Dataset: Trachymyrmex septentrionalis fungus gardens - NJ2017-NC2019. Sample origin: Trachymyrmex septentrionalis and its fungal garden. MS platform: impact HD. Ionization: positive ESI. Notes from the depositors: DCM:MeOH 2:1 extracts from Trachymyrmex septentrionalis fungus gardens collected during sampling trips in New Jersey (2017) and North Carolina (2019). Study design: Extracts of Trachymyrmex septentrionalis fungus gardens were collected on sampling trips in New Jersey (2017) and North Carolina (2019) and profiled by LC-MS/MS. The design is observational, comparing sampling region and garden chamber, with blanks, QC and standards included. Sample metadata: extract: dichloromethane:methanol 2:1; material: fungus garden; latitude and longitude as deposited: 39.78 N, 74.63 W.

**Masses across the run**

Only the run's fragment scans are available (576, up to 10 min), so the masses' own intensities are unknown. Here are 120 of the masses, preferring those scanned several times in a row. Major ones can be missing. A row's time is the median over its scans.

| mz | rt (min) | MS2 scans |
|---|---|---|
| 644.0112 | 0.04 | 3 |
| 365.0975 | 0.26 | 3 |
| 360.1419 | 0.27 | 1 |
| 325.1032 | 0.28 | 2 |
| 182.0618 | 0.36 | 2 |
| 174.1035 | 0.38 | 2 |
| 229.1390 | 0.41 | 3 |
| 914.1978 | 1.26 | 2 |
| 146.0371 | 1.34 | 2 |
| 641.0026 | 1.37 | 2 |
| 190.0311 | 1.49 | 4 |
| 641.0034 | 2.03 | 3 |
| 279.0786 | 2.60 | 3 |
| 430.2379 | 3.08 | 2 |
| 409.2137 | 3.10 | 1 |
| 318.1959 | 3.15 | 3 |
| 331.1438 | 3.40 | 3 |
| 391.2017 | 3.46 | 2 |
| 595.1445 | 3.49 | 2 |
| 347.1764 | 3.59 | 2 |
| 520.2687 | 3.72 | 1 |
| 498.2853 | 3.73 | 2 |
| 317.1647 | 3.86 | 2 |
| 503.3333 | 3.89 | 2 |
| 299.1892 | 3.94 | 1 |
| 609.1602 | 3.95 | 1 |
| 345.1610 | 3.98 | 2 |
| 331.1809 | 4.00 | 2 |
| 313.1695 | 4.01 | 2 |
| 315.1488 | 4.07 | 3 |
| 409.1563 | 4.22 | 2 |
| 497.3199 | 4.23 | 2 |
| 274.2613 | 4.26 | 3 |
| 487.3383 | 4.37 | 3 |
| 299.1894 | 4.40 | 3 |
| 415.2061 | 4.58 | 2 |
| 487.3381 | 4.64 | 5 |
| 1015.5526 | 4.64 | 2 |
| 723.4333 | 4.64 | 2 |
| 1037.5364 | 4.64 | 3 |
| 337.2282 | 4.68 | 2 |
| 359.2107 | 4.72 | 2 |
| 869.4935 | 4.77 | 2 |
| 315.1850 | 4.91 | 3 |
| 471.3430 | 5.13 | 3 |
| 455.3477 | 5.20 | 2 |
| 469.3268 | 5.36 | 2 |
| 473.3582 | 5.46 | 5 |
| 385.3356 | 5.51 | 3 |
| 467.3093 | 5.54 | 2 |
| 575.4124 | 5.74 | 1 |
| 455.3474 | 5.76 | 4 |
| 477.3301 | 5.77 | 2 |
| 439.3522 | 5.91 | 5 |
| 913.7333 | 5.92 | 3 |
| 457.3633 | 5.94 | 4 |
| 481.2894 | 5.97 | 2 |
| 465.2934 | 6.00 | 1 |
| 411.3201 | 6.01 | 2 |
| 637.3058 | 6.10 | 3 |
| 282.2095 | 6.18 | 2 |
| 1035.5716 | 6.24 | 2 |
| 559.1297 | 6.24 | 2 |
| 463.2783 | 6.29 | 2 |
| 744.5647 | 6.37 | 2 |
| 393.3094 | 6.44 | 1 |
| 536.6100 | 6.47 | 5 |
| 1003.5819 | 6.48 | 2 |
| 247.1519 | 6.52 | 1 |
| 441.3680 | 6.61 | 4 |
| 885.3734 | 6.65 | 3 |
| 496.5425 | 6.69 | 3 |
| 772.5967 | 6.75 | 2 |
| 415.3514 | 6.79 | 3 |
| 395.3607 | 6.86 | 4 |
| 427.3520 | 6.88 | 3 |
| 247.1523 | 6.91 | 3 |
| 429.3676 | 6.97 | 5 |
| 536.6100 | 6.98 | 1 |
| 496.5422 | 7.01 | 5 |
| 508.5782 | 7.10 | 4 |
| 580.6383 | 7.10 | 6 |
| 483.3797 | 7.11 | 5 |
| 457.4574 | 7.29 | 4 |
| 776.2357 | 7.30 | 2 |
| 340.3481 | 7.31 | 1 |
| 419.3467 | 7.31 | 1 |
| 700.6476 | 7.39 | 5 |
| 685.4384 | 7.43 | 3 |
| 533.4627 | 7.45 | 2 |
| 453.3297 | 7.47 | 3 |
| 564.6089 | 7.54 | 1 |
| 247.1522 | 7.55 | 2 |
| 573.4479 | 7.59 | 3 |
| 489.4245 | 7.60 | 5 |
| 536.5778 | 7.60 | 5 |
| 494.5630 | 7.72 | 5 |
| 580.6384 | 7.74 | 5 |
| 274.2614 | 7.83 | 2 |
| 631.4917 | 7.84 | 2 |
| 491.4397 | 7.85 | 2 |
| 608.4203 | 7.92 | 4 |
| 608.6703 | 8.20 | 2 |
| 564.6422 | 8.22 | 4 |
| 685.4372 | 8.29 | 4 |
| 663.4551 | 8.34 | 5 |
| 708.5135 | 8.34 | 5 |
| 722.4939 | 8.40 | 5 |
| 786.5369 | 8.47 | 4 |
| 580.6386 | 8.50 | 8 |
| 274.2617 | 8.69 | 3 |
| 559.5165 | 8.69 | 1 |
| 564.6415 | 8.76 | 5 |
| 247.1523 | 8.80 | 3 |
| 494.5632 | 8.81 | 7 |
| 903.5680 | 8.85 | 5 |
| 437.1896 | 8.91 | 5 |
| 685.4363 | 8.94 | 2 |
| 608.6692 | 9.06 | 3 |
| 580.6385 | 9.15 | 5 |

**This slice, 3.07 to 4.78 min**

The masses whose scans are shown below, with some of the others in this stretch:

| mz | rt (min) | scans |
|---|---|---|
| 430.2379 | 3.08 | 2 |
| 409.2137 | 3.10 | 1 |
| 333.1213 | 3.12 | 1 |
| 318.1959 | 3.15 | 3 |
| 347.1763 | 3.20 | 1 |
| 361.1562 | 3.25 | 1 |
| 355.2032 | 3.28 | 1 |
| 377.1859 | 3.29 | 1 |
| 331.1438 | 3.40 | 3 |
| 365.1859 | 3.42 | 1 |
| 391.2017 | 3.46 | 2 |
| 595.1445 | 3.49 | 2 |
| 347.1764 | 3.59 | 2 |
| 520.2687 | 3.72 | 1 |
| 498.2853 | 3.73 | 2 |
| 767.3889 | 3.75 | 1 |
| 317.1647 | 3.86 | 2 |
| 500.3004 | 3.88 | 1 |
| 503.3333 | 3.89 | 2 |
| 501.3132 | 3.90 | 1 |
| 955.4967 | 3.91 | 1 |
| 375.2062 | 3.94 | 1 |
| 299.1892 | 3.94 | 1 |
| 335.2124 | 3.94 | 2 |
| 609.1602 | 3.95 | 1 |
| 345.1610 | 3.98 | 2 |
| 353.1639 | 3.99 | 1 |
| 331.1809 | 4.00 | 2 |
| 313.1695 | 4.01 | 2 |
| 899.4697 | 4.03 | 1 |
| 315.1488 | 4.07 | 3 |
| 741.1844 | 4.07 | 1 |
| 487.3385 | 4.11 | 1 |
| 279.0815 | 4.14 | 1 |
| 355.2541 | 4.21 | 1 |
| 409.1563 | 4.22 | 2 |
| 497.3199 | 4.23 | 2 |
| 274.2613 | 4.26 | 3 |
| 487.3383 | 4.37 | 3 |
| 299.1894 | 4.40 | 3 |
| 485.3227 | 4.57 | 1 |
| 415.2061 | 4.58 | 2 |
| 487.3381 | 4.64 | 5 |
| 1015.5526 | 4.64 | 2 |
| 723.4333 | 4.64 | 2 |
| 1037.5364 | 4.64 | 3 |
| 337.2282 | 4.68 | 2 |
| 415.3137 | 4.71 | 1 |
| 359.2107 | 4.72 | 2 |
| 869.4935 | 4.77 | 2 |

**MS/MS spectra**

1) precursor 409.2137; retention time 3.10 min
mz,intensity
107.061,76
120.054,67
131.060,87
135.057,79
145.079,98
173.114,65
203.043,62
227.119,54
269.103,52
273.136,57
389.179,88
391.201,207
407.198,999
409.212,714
Best ion formula, uncertain: C24H29N2O4+. A better scan would help confirm this.

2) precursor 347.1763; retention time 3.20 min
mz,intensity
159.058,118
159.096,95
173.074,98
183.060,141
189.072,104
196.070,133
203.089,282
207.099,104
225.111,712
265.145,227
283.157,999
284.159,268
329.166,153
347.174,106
Best ion formula, uncertain: C22H23N2O2+. Another ion of the same compound would help confirm this.

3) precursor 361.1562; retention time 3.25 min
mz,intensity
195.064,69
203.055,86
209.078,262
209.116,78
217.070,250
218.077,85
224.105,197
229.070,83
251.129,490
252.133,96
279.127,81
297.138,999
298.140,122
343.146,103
Best ion formula, uncertain: C19H22FN2O4+. A better scan would help confirm this.

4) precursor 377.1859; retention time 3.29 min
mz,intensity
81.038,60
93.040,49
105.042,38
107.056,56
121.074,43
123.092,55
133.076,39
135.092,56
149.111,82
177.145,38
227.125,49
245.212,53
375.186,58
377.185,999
Fragments with one fitting formula: 133.076 C8H9N2+, 123.092 C7H11N2+. No formula scored well. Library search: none.

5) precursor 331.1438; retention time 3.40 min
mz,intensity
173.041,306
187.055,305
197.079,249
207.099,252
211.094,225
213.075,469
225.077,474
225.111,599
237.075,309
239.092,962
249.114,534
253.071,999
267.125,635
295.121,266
Mass differences fit 2 H2O to 295.121. No formula scored well. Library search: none.

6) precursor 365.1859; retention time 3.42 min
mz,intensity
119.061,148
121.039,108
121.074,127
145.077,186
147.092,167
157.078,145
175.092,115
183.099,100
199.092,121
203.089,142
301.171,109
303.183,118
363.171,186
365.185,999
Best ion formula, uncertain: C22H25N2O3+. A better scan would help confirm this.

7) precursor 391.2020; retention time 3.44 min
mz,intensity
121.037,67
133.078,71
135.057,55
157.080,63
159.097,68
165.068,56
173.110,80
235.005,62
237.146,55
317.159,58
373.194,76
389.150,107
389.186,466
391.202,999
Best ion formula, uncertain: C24H27N2O3+. A better scan would help confirm this.

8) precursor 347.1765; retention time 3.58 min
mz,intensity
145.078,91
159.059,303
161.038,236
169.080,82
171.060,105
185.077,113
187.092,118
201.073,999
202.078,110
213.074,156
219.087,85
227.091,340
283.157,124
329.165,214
Best ion formula, uncertain: C22H23N2O2+. Another ion of the same compound would help confirm this. Some main peaks are unassigned, so the spectrum may be mixed.

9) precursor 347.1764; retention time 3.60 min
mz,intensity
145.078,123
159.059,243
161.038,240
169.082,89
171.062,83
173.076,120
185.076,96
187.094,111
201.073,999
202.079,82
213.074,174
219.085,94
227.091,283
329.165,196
Best ion formula, uncertain: C22H23N2O2+. Another ion of the same compound would help confirm this. Some main peaks are unassigned, so the spectrum may be mixed.

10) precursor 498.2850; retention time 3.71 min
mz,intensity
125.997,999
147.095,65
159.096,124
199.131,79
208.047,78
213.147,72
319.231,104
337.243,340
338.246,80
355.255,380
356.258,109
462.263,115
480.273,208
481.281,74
Mass differences fit H2O to 480.273, 2 H2O to 462.263. No formula scored well. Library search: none.

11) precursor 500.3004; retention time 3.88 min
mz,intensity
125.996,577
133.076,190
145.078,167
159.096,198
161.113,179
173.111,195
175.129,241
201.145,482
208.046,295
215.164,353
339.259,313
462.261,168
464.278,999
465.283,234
Mass differences fit 2 H2O to 464.278. Fragments with one fitting formula: 133.076 C8H9N2+. No formula scored well. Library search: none.

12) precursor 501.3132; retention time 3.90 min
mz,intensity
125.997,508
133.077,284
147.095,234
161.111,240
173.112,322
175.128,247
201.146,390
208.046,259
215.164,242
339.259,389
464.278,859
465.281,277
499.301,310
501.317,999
Mass differences fit C6H10O5 to 339.259. No formula scored well. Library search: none.

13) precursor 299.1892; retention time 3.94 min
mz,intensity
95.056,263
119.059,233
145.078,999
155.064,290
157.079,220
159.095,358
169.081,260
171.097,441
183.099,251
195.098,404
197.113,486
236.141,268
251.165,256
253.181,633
No formula scored well. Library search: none.

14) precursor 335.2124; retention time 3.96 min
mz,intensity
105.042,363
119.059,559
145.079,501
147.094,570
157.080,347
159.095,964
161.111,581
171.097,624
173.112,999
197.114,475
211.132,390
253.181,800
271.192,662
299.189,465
No formula scored well. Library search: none.

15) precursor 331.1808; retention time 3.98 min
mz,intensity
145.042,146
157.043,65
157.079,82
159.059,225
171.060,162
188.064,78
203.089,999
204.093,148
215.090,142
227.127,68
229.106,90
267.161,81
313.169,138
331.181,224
Mass differences fit H2O to 313.169. Tentative formulas, best first: C14H27N4O3S+ 0.16. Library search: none.

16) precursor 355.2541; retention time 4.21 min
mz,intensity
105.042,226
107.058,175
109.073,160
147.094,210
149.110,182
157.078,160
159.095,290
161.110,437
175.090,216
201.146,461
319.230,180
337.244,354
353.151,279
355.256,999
No formula scored well. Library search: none.

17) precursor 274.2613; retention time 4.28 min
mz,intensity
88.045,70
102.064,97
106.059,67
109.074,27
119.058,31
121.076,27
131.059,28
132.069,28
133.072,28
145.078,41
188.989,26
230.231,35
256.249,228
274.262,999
Mass differences fit H2O to 256.249. No formula scored well. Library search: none.

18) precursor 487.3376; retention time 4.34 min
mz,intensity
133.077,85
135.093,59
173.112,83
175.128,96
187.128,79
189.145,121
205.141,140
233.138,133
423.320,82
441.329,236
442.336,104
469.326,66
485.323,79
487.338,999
Mass differences fit H2O to 469.326, CH2O2 + H2O to 423.320. No formula scored well. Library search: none.

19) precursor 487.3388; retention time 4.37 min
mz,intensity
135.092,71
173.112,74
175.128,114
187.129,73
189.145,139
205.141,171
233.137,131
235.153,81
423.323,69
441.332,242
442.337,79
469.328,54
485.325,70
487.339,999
Mass differences fit H2O to 469.328, CH2O2 to 441.332. Fragments with one fitting formula: 135.092 C8H11N2+. No formula scored well. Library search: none.

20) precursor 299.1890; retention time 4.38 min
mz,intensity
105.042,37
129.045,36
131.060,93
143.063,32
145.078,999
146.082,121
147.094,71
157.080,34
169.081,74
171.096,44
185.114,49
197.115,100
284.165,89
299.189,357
Tentative formulas, best first: C16H28ClN2O+ 0.11. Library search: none.

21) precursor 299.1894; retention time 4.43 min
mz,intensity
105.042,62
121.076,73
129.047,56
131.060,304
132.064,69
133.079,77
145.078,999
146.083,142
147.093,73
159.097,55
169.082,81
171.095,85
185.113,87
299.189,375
Fragments with one fitting formula: 121.076 C7H9N2+. No formula scored well. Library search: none.

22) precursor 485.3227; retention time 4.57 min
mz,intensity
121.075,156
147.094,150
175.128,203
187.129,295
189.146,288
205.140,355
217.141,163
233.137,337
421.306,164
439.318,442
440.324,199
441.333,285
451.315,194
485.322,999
Mass differences fit CH2O2 + H2O to 421.306. No formula scored well. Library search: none.

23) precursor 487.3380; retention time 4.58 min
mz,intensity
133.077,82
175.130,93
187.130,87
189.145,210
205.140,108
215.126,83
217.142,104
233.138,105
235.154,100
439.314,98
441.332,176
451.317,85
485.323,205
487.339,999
Mass differences fit 2 H2O to 451.317, CH2O2 to 441.332. No formula scored well. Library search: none.

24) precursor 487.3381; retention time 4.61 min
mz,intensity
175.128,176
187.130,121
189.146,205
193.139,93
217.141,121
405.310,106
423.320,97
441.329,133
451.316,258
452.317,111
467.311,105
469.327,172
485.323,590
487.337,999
Mass differences fit H2O to 469.327, 2 H2O to 451.316, CH2O2 + H2O to 423.320. No formula scored well. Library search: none.

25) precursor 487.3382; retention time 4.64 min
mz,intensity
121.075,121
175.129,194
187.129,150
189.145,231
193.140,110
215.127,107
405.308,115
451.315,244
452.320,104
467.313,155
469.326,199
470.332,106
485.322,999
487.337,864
Mass differences fit H2O to 469.326, 2 H2O to 451.315. Tentative formulas, best first: C25H47N2O7+ 0.77. If right, neutral C25H46N2O7, [M+H]+. If C25H47N2O7+: fragment formulas: 469.326 C25H45N2O6+, 451.315 C25H43N2O5+, 121.075 C7H9N2+. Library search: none.

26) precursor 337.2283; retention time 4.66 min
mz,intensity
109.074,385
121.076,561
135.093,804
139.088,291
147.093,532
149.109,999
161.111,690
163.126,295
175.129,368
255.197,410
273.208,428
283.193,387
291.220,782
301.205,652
Fragments with one fitting formula: 121.076 C7H9N2+. No formula scored well. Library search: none.

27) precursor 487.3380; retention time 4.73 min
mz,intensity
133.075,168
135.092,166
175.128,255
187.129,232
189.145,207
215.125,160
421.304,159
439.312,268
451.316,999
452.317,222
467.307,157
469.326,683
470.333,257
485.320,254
Mass differences fit H2O to 469.326, 2 H2O to 451.316. No formula scored well. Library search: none.

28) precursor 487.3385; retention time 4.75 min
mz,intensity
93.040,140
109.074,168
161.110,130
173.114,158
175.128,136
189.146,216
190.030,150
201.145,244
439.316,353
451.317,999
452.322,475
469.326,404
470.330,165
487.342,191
Mass differences fit H2O to 469.326, 2 H2O to 451.317. No formula scored well. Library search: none.

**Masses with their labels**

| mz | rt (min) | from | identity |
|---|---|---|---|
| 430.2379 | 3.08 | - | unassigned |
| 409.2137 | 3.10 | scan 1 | tentatively C24H29N2O4+ |
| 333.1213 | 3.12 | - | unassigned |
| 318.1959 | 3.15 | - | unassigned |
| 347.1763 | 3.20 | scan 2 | tentatively C22H23N2O2+ |
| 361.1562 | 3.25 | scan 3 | tentatively C19H22FN2O4+ |
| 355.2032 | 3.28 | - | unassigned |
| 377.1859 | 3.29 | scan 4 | unassigned |
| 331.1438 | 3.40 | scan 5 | unassigned |
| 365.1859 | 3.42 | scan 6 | tentatively C22H25N2O3+ |
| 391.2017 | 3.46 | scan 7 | tentatively C24H27N2O3+ |
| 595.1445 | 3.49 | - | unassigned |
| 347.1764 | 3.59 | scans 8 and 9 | tentatively C22H23N2O2+ (the spectrum may be mixed) |
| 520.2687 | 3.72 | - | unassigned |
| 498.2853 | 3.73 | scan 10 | unassigned |
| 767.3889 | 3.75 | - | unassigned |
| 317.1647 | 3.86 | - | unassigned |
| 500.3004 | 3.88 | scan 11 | unassigned |
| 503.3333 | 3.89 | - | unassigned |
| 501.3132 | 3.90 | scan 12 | unassigned |
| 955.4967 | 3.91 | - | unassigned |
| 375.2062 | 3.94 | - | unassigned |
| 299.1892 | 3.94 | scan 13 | unassigned |
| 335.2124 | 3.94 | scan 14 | unassigned |
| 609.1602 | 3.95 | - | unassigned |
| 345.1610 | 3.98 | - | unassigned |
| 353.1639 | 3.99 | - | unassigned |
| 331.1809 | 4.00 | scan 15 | unassigned |
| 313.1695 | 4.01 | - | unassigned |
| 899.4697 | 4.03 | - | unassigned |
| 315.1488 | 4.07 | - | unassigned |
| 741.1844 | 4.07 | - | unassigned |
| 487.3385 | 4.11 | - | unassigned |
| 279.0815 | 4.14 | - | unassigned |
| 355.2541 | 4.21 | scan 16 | unassigned |
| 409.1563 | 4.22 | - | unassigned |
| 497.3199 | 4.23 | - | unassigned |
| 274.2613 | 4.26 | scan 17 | unassigned |
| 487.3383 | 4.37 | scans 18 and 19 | unassigned |
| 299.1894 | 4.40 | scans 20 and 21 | unassigned |
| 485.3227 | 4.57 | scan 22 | unassigned |
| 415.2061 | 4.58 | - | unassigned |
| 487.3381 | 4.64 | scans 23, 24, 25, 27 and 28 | unassigned |
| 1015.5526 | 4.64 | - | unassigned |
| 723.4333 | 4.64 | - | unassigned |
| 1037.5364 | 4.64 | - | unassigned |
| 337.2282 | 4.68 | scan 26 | unassigned |
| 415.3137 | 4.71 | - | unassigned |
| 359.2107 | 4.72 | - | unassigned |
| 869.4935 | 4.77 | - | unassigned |